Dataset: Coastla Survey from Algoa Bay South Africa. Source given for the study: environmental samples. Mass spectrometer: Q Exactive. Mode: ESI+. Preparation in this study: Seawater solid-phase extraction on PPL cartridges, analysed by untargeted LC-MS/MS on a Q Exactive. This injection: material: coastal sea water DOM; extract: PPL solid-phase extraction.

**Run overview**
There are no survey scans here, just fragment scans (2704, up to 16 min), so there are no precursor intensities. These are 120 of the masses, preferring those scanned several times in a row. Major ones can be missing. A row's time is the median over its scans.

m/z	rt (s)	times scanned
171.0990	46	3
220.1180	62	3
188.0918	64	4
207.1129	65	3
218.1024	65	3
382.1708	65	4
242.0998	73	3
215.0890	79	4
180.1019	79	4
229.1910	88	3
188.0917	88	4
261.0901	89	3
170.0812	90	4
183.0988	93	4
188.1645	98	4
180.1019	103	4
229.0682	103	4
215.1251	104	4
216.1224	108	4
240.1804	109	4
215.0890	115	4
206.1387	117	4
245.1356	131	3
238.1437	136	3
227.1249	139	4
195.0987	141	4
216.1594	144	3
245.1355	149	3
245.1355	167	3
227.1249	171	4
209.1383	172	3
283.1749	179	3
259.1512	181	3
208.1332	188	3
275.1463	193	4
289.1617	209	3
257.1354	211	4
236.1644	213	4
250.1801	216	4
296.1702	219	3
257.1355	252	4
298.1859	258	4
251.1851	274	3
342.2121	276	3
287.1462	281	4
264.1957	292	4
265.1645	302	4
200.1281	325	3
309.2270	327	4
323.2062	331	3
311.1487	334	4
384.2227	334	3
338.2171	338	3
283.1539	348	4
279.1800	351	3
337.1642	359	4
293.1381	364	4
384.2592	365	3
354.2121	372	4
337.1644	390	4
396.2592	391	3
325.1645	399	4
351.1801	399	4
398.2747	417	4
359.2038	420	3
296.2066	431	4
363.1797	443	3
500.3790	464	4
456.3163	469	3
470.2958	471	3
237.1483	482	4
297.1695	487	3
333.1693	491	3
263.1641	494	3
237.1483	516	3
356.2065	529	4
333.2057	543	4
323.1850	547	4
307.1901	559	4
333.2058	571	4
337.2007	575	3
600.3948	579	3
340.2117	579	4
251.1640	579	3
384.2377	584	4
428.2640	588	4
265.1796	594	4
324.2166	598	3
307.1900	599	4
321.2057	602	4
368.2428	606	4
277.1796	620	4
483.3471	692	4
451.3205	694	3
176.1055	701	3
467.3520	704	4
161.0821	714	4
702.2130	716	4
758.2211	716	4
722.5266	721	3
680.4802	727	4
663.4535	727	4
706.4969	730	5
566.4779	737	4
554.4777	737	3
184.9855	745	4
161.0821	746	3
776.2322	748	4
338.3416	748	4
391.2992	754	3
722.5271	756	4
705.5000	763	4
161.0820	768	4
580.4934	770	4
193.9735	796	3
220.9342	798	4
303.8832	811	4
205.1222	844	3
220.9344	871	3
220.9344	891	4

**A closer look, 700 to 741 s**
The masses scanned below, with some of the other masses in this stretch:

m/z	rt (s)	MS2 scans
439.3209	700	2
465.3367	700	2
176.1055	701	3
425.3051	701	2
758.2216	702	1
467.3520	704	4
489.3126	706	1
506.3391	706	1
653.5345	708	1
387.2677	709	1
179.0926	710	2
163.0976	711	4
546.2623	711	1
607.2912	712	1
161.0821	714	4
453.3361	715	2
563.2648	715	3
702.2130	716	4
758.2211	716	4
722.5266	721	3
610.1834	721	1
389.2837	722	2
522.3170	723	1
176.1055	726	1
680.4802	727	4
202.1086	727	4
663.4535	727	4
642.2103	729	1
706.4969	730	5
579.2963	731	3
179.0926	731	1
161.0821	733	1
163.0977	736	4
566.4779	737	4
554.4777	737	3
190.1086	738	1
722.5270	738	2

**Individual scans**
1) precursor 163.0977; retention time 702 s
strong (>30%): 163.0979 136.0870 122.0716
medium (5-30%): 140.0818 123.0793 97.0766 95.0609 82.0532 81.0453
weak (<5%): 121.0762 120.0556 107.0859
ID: The ion is C8H11N4+. Estimated probability 1.00.
Assigned peaks: 81.0453 C4H5N2+ (loss of C4H6N2) | 95.0609 C5H7N2+ (loss of C3H4N2) | 97.0766 C5H9N2+ (loss of C3H2N2) | 122.0716 C6H8N3+ (loss of C2H3N) | 123.0793 C6H9N3+• | 136.0870 C7H10N3+ (loss of HCN) | 163.0979 C8H11N4+ precursor

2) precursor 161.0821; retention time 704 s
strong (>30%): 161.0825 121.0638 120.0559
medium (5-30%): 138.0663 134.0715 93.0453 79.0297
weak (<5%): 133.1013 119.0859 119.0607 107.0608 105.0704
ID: The ion is C8H9N4+. Estimated probability 1.00.
Assigned peaks: 79.0297 C4H3N2+ (loss of C4H6N2) | 93.0453 C5H5N2+ (loss of C3H4N2) | 120.0559 C6H6N3+ (loss of C2H3N) | 121.0638 C6H7N3+• | 134.0715 C7H8N3+ (loss of HCN) | 161.0825 C8H9N4+ precursor

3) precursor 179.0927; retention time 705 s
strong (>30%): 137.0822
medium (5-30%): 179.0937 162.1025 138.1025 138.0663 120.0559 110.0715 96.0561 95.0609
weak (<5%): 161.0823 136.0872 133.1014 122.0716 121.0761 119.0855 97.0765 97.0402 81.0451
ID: The ion is C8H11N4O+. Estimated probability 0.96.
Assigned peaks: 95.0609 C5H7N2+ (loss of C3H4N2O) | 96.0561 C4H6N3+ (loss of C4H5NO) | 97.0402 C4H5N2O+ (loss of C4H6N2) | 110.0715 C5H8N3+ (loss of C3H3NO) | 120.0559 C6H6N3+ (loss of C2H5NO) | 137.0822 C6H9N4+ (loss of C2H2O) | 138.0663 C6H8N3O+ (loss of C2H3N) | 161.0823 C8H9N4+ (loss of H2O) | 179.0937 C8H11N4O+ precursor

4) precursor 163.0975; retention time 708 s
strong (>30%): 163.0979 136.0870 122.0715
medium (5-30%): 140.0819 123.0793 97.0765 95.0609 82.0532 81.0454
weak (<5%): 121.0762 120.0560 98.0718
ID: The ion is C8H11N4+. Estimated probability 1.00.
Assigned peaks: 81.0454 C4H5N2+ (loss of C4H6N2) | 95.0609 C5H7N2+ (loss of C3H4N2) | 97.0765 C5H9N2+ (loss of C3H2N2) | 122.0715 C6H8N3+ (loss of C2H3N) | 123.0793 C6H9N3+• | 136.0870 C7H10N3+ (loss of HCN) | 163.0979 C8H11N4+ precursor

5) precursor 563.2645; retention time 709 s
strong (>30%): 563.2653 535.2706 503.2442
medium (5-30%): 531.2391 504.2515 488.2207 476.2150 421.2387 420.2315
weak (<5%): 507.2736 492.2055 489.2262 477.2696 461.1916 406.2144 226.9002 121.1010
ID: Tentative composition C34H35N4O4+. Estimated probability 0.82. Likely class: Tetrapyrroles and derivatives.
Candidates for C34H34N4O4 [M+H]+, with the chance of each: C=CC1=C(C)c2cc3[nH]c(cc4nc(cc5[nH]c(cc1n2)c(C)c5CCC(=O)O)C(CCOC=O)=C4C)c(C)c3C=C (0.20) | something else (0.80)
Assigned peaks: 420.2315 C30H30NO+ | 421.2387 C28H29N4+ | 503.2442 C32H31N4O2+ (loss of C2H4O2) | 531.2391 C33H31N4O3+ (loss of CH4O) | 535.2706 C33H35N4O3+ (loss of CO) | 563.2653 C34H35N4O4+ precursor

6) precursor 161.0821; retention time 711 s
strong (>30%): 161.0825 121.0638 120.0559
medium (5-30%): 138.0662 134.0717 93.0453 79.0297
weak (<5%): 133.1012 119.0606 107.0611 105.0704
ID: The ion is C8H9N4+. Estimated probability 1.00.
Assigned peaks: 79.0297 C4H3N2+ (loss of C4H6N2) | 93.0453 C5H5N2+ (loss of C3H4N2) | 120.0559 C6H6N3+ (loss of C2H3N) | 121.0638 C6H7N3+• | 134.0717 C7H8N3+ (loss of HCN) | 161.0825 C8H9N4+ precursor

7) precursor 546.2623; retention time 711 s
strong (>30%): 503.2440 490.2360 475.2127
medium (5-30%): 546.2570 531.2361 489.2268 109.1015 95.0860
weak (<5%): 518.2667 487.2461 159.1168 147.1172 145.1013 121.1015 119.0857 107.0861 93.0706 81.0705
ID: Low-mass fragments fit 109.1015 C8H13+, 95.0860 C7H11+.

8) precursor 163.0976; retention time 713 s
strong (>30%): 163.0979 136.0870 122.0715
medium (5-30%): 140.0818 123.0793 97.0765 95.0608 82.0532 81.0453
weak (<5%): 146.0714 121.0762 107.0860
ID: The ion is C8H11N4+. Estimated probability 1.00.
Assigned peaks: 81.0453 C4H5N2+ (loss of C4H6N2) | 95.0608 C5H7N2+ (loss of C3H4N2) | 97.0765 C5H9N2+ (loss of C3H2N2) | 121.0762 C7H9N2+ (loss of CH2N2) | 122.0715 C6H8N3+ (loss of C2H3N) | 123.0793 C6H9N3+• | 136.0870 C7H10N3+ (loss of HCN) | 163.0979 C8H11N4+ precursor

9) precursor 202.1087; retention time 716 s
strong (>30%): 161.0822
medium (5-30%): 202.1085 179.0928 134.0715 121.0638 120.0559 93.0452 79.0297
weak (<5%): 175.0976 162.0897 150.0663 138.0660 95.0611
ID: The ion is C10H12N5+. Estimated probability 0.99.
Assigned peaks: 79.0297 C4H3N2+ | 93.0452 C5H5N2+ | 120.0559 C6H6N3+ (loss of C4H6N2) | 134.0715 C7H8N3+ (loss of C3H4N2) | 161.0822 C8H9N4+ (loss of C2H3N) | 202.1085 C10H12N5+ precursor

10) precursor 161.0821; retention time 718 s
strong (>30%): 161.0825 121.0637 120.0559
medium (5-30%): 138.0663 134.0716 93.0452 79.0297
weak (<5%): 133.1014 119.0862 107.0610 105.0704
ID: The ion is C8H9N4+. Estimated probability 1.00.
Assigned peaks: 79.0297 C4H3N2+ (loss of C4H6N2) | 93.0452 C5H5N2+ (loss of C3H4N2) | 120.0559 C6H6N3+ (loss of C2H3N) | 121.0637 C6H7N3+• | 134.0716 C7H8N3+ (loss of HCN) | 161.0825 C8H9N4+ precursor

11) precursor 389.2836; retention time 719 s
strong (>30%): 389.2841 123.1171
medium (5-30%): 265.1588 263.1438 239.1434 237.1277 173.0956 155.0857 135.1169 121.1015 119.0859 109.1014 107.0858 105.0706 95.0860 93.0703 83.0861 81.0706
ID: Tentative composition C28H37O+. Estimated probability 0.61.
Assigned peaks: 81.0706 C6H9+ | 83.0861 C6H11+ | 93.0703 C7H9+ | 95.0860 C7H11+ | 105.0706 C8H9+ | 107.0858 C8H11+ | 109.1014 C8H13+ | 119.0859 C9H11+ | 123.1171 C9H15+ | 135.1169 C10H15+ | 155.0857 C12H11+ | 173.0956 C12H13O+ | 237.1277 C17H17O+ | 239.1434 C17H19O+ | 263.1438 C19H19O+ | 265.1588 C19H21O+ | 389.2841 C28H37O+ precursor

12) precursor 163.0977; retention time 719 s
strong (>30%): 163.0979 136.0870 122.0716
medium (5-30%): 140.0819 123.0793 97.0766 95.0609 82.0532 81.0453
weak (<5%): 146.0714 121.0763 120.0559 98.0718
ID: The ion is C8H11N4+. Estimated probability 1.00.
Assigned peaks: 81.0453 C4H5N2+ (loss of C4H6N2) | 95.0609 C5H7N2+ (loss of C3H4N2) | 97.0766 C5H9N2+ (loss of C3H2N2) | 122.0716 C6H8N3+ (loss of C2H3N) | 123.0793 C6H9N3+• | 136.0870 C7H10N3+ (loss of HCN) | 163.0979 C8H11N4+ precursor

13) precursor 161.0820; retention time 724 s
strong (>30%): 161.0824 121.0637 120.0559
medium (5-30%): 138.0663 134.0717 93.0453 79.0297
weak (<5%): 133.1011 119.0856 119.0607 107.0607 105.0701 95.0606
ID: The ion is C8H9N4+. Estimated probability 1.00.
Assigned peaks: 79.0297 C4H3N2+ (loss of C4H6N2) | 93.0453 C5H5N2+ (loss of C3H4N2) | 120.0559 C6H6N3+ (loss of C2H3N) | 121.0637 C6H7N3+• | 134.0717 C7H8N3+ (loss of HCN) | 161.0824 C8H9N4+ precursor

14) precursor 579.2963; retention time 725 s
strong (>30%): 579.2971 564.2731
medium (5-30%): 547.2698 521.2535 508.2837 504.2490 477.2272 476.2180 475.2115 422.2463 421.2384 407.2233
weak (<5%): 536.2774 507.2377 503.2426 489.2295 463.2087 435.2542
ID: Likely formula C35H38N4O4 ([M+H]+, ion C35H39N4O4+). Estimated probability 0.94. Likely class: Tetrapyrroles and derivatives.
Candidates for C35H38N4O4 [M+H]+, with the chance of each: CCC1=C(C)C2=NC1=CC1=C(C)C3=C(O)CC(=C4NC(=C(C)C5=NC(=C2)C(C(C)=O)=C5C)C(C)C4CCC(=O)OC)C3=N1 (0.13) | CCC(O)=C1C2=NC(=C1C)C=C1NC(=C3CC(=O)C4=C(C)C(=CC5=NC(=C2)C(C)=C5CC)N=C34)C(CCC(=O)OC)C1C (0.06) | something else (0.81)
Assigned peaks: 407.2233 C27H27N4+ | 475.2115 C30H27N4O2+ | 477.2272 C30H29N4O2+ | 508.2837 C34H38NO3+ (loss of CHN3O) | 521.2535 C32H33N4O3+ (loss of C3H6O) | 547.2698 C34H35N4O3+ (loss of CH4O) | 564.2731 C34H36N4O4+• | 579.2971 C35H39N4O4+ precursor

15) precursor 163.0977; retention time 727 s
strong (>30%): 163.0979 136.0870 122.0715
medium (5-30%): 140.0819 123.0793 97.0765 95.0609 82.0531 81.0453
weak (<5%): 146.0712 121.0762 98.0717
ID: The ion is C8H11N4+. Estimated probability 1.00.
Assigned peaks: 81.0453 C4H5N2+ (loss of C4H6N2) | 95.0609 C5H7N2+ (loss of C3H4N2) | 97.0765 C5H9N2+ (loss of C3H2N2) | 122.0715 C6H8N3+ (loss of C2H3N) | 123.0793 C6H9N3+• | 136.0870 C7H10N3+ (loss of HCN) | 163.0979 C8H11N4+ precursor

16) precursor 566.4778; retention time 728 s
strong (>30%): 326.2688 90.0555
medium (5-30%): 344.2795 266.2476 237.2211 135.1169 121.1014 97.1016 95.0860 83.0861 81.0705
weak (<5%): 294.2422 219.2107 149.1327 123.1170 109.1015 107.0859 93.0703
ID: Likely formula C34H63NO5 ([M+H]+, ion C34H64NO5+). Estimated probability 0.99. Likely class: Carboxylic acids and derivatives.
Candidates for C34H63NO5 [M+H]+, with the chance of each: COC(=O)CNC(=O)CC(CCCCCCCCCCC(C)C)OC(=O)CCC=CCCCCCCCC(C)C (in silico) (0.14) | something else (0.86)
Assigned peaks: 81.0705 C6H9+ | 83.0861 C6H11+ | 90.0555 C3H8NO2+ | 95.0860 C7H11+ | 97.1016 C7H13+ | 135.1169 C10H15+ | 237.2211 C16H29O+ | 266.2476 C17H32NO+ | 326.2688 C19H36NO3+ | 344.2795 C19H38NO4+

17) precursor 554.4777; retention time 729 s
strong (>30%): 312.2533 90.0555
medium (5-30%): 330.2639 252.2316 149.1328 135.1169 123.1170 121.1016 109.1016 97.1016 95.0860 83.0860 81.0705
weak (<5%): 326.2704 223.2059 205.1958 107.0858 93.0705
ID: Likely formula C33H63NO5 ([M+H]+, ion C33H64NO5+). Estimated probability 1.00. Likely class: Carboxylic acids and derivatives.
Candidates for C33H63NO5 [M+H]+, with the chance of each: COC(=O)CNC(=O)CC(CCCCCCCCCC(C)C)OC(=O)CCCCCCCCCCCC(C)C (in silico) (0.21) | something else (0.79)
Assigned peaks: 81.0705 C6H9+ | 83.0860 C6H11+ | 90.0555 C3H8NO2+ | 95.0860 C7H11+ | 97.1016 C7H13+ | 107.0858 C8H11+ | 109.1016 C8H13+ | 123.1170 C9H15+ | 135.1169 C10H15+ | 149.1328 C11H17+ | 252.2316 C16H30NO+ | 312.2533 C18H34NO3+ | 330.2639 C18H36NO4+

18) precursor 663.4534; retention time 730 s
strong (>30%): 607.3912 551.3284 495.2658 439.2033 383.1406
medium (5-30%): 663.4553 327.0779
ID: C42H63O4P, seen as [M+H]+. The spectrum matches Tris(2,4-di-tert-butylphenyl)phosphate, CC(C)(C)c1cc(C(C)(C)C)ccc1OP(=O)(Oc1ccc(C(C)(C)C)cc1C(C)(C)C)Oc1ccc(C(C)(C)C)cc1C(C)(C)C (MSI level 2).
Assigned peaks: 383.1406 C22H24O4P+ | 439.2033 C26H32O4P+ | 495.2658 C30H40O4P+ | 551.3284 C34H48O4P+ | 607.3912 C38H56O4P+ (loss of C4H8) | 663.4553 C42H64O4P+ precursor

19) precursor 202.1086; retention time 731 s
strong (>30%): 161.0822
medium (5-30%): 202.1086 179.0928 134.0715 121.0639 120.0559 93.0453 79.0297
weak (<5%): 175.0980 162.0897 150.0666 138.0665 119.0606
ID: The ion is C10H12N5+. Estimated probability 0.99.
Assigned peaks: 79.0297 C4H3N2+ | 93.0453 C5H5N2+ | 120.0559 C6H6N3+ (loss of C4H6N2) | 134.0715 C7H8N3+ (loss of C3H4N2) | 161.0822 C8H9N4+ (loss of C2H3N) | 175.0980 C9H11N4+ (loss of HCN) | 202.1086 C10H12N5+ precursor

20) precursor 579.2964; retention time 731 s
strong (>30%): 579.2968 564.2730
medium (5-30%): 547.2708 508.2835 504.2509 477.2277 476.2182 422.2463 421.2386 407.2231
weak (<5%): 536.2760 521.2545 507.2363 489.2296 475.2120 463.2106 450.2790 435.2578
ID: Likely formula C35H38N4O4 ([M+H]+, ion C35H39N4O4+). Estimated probability 0.95. Likely class: Tetrapyrroles and derivatives.
Candidates for C35H38N4O4 [M+H]+, with the chance of each: CCC1=C(C)C2=NC1=CC1=C(C)C3=C(O)CC(=C4NC(=C(C)C5=NC(=C2)C(C(C)=O)=C5C)C(C)C4CCC(=O)OC)C3=N1 (0.13) | CCC(O)=C1C2=NC(=C1C)C=C1NC(=C3CC(=O)C4=C(C)C(=CC5=NC(=C2)C(C)=C5CC)N=C34)C(CCC(=O)OC)C1C (0.06) | something else (0.81)
Assigned peaks: 407.2231 C27H27N4+ | 475.2120 C30H27N4O2+ | 477.2277 C30H29N4O2+ | 521.2545 C32H33N4O3+ (loss of C3H6O) | 547.2708 C34H35N4O3+ (loss of CH4O) | 564.2730 C34H36N4O4+• | 579.2968 C35H39N4O4+ precursor

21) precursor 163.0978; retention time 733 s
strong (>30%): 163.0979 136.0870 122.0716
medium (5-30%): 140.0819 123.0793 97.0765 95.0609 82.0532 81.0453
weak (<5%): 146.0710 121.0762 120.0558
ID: The ion is C8H11N4+. Estimated probability 1.00.
Assigned peaks: 81.0453 C4H5N2+ (loss of C4H6N2) | 95.0609 C5H7N2+ (loss of C3H4N2) | 97.0765 C5H9N2+ (loss of C3H2N2) | 122.0716 C6H8N3+ (loss of C2H3N) | 123.0793 C6H9N3+• | 136.0870 C7H10N3+ (loss of HCN) | 163.0979 C8H11N4+ precursor

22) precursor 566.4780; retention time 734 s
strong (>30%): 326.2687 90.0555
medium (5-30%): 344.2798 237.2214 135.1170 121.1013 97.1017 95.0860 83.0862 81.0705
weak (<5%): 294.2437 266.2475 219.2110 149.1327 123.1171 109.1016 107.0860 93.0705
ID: Likely formula C34H63NO5 ([M+H]+, ion C34H64NO5+). Estimated probability 0.99. Likely class: Carboxylic acids and derivatives.
Candidates for C34H63NO5 [M+H]+, with the chance of each: COC(=O)CNC(=O)CC(CCCCCCCCCCC(C)C)OC(=O)CCC=CCCCCCCCC(C)C (in silico) (0.14) | something else (0.86)
Assigned peaks: 81.0705 C6H9+ | 83.0862 C6H11+ | 90.0555 C3H8NO2+ | 95.0860 C7H11+ | 97.1017 C7H13+ | 135.1170 C10H15+ | 237.2214 C16H29O+ | 266.2475 C17H32NO+ | 326.2687 C19H36NO3+ | 344.2798 C19H38NO4+

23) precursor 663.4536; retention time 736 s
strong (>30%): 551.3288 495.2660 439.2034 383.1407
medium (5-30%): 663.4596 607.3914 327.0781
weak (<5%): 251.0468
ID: Level 2: Tris(2,4-di-tert-butylphenyl)phosphate | C42H63O4P | [M+H]+ | CC(C)(C)c1ccc(OP(=O)(Oc2ccc(C(C)(C)C)cc2C(C)(C)C)Oc2ccc(C(C)(C)C)cc2C(C)(C)C)c(C(C)(C)C)c1. Compound class: Organic acids and derivatives / Organic phosphoric acids and derivatives.
Assigned peaks: 383.1407 C22H24O4P+ | 439.2034 C26H32O4P+ | 495.2660 C30H40O4P+ | 551.3288 C34H48O4P+ | 607.3914 C38H56O4P+ (loss of C4H8) | 663.4596 C42H64O4P+ precursor

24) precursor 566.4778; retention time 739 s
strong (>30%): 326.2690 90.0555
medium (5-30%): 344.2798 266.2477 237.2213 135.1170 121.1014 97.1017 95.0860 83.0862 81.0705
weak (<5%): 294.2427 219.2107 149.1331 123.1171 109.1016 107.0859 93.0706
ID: Likely formula C34H63NO5 ([M+H]+, ion C34H64NO5+). Estimated probability 0.99. Likely class: Carboxylic acids and derivatives.
Candidates for C34H63NO5 [M+H]+, with the chance of each: COC(=O)CNC(=O)CC(CCCCCCCCCCC(C)C)OC(=O)CCC=CCCCCCCCC(C)C (in silico) (0.14) | something else (0.86)
Assigned peaks: 81.0705 C6H9+ | 83.0862 C6H11+ | 90.0555 C3H8NO2+ | 95.0860 C7H11+ | 97.1017 C7H13+ | 135.1170 C10H15+ | 237.2213 C16H29O+ | 266.2477 C17H32NO+ | 326.2690 C19H36NO3+ | 344.2798 C19H38NO4+

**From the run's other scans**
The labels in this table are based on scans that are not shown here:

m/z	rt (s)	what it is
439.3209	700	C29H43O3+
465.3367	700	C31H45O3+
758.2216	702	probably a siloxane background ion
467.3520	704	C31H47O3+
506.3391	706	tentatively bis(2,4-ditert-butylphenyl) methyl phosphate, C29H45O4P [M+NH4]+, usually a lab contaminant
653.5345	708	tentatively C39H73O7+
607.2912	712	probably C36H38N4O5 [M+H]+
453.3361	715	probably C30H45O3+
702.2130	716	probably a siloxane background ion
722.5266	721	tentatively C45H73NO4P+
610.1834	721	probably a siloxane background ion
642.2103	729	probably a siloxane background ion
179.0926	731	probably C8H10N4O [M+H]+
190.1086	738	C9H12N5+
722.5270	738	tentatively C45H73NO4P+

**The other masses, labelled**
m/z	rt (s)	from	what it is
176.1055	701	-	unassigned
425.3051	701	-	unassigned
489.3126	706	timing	probably [M+H]+ of the molecule that gives 506.3391 (tentatively bis(2,4-ditert-butylphenyl) methyl phosphate), usually a lab contaminant
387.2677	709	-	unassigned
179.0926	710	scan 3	C8H11N4O+
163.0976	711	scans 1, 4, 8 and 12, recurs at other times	C8H11N4+ (perhaps background, or a peak's tail)
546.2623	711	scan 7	unassigned
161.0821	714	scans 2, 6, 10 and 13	C8H9N4+
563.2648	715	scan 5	tentatively C34H35N4O4+
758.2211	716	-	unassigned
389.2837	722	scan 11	tentatively C28H37O+
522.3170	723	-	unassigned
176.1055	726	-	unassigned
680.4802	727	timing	probably [M+NH4]+ of the molecule that gives 663.4535 (putatively Tris(2,4-di-tert-butylphenyl)phosphate), usually a lab contaminant
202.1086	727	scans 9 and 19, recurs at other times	C10H12N5+ (perhaps background, or a peak's tail)
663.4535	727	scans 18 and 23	putatively Tris(2,4-di-tert-butylphenyl)phosphate, C42H63O4P [M+H]+, usually a lab contaminant
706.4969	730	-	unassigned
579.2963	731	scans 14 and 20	probably C35H38N4O4 [M+H]+
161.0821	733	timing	probably [M+H-H2O]+ of the molecule that gives 179.0926 (C8H10N4O)
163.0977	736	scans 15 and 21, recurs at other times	C8H11N4+ (perhaps background, or a peak's tail)
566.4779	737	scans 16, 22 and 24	probably C34H63NO5 [M+H]+
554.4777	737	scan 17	probably C33H63NO5 [M+H]+

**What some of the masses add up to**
- At 706 s, 2 masses probably come from one molecule, tentatively bis(2,4-ditert-butylphenyl) methyl phosphate (C29H45O4P), usually a lab contaminant: 506.3391 [M+NH4]+ and 489.3126 [M+H]+.
- At 727 s, 2 masses probably come from one molecule, putatively Tris(2,4-di-tert-butylphenyl)phosphate (C42H63O4P), usually a lab contaminant: 663.4535 [M+H]+ and 680.4802 [M+NH4]+.
- At 731 s, 2 masses probably come from one molecule, C8H10N4O: 179.0926 [M+H]+ and 161.0821 [M+H-H2O]+.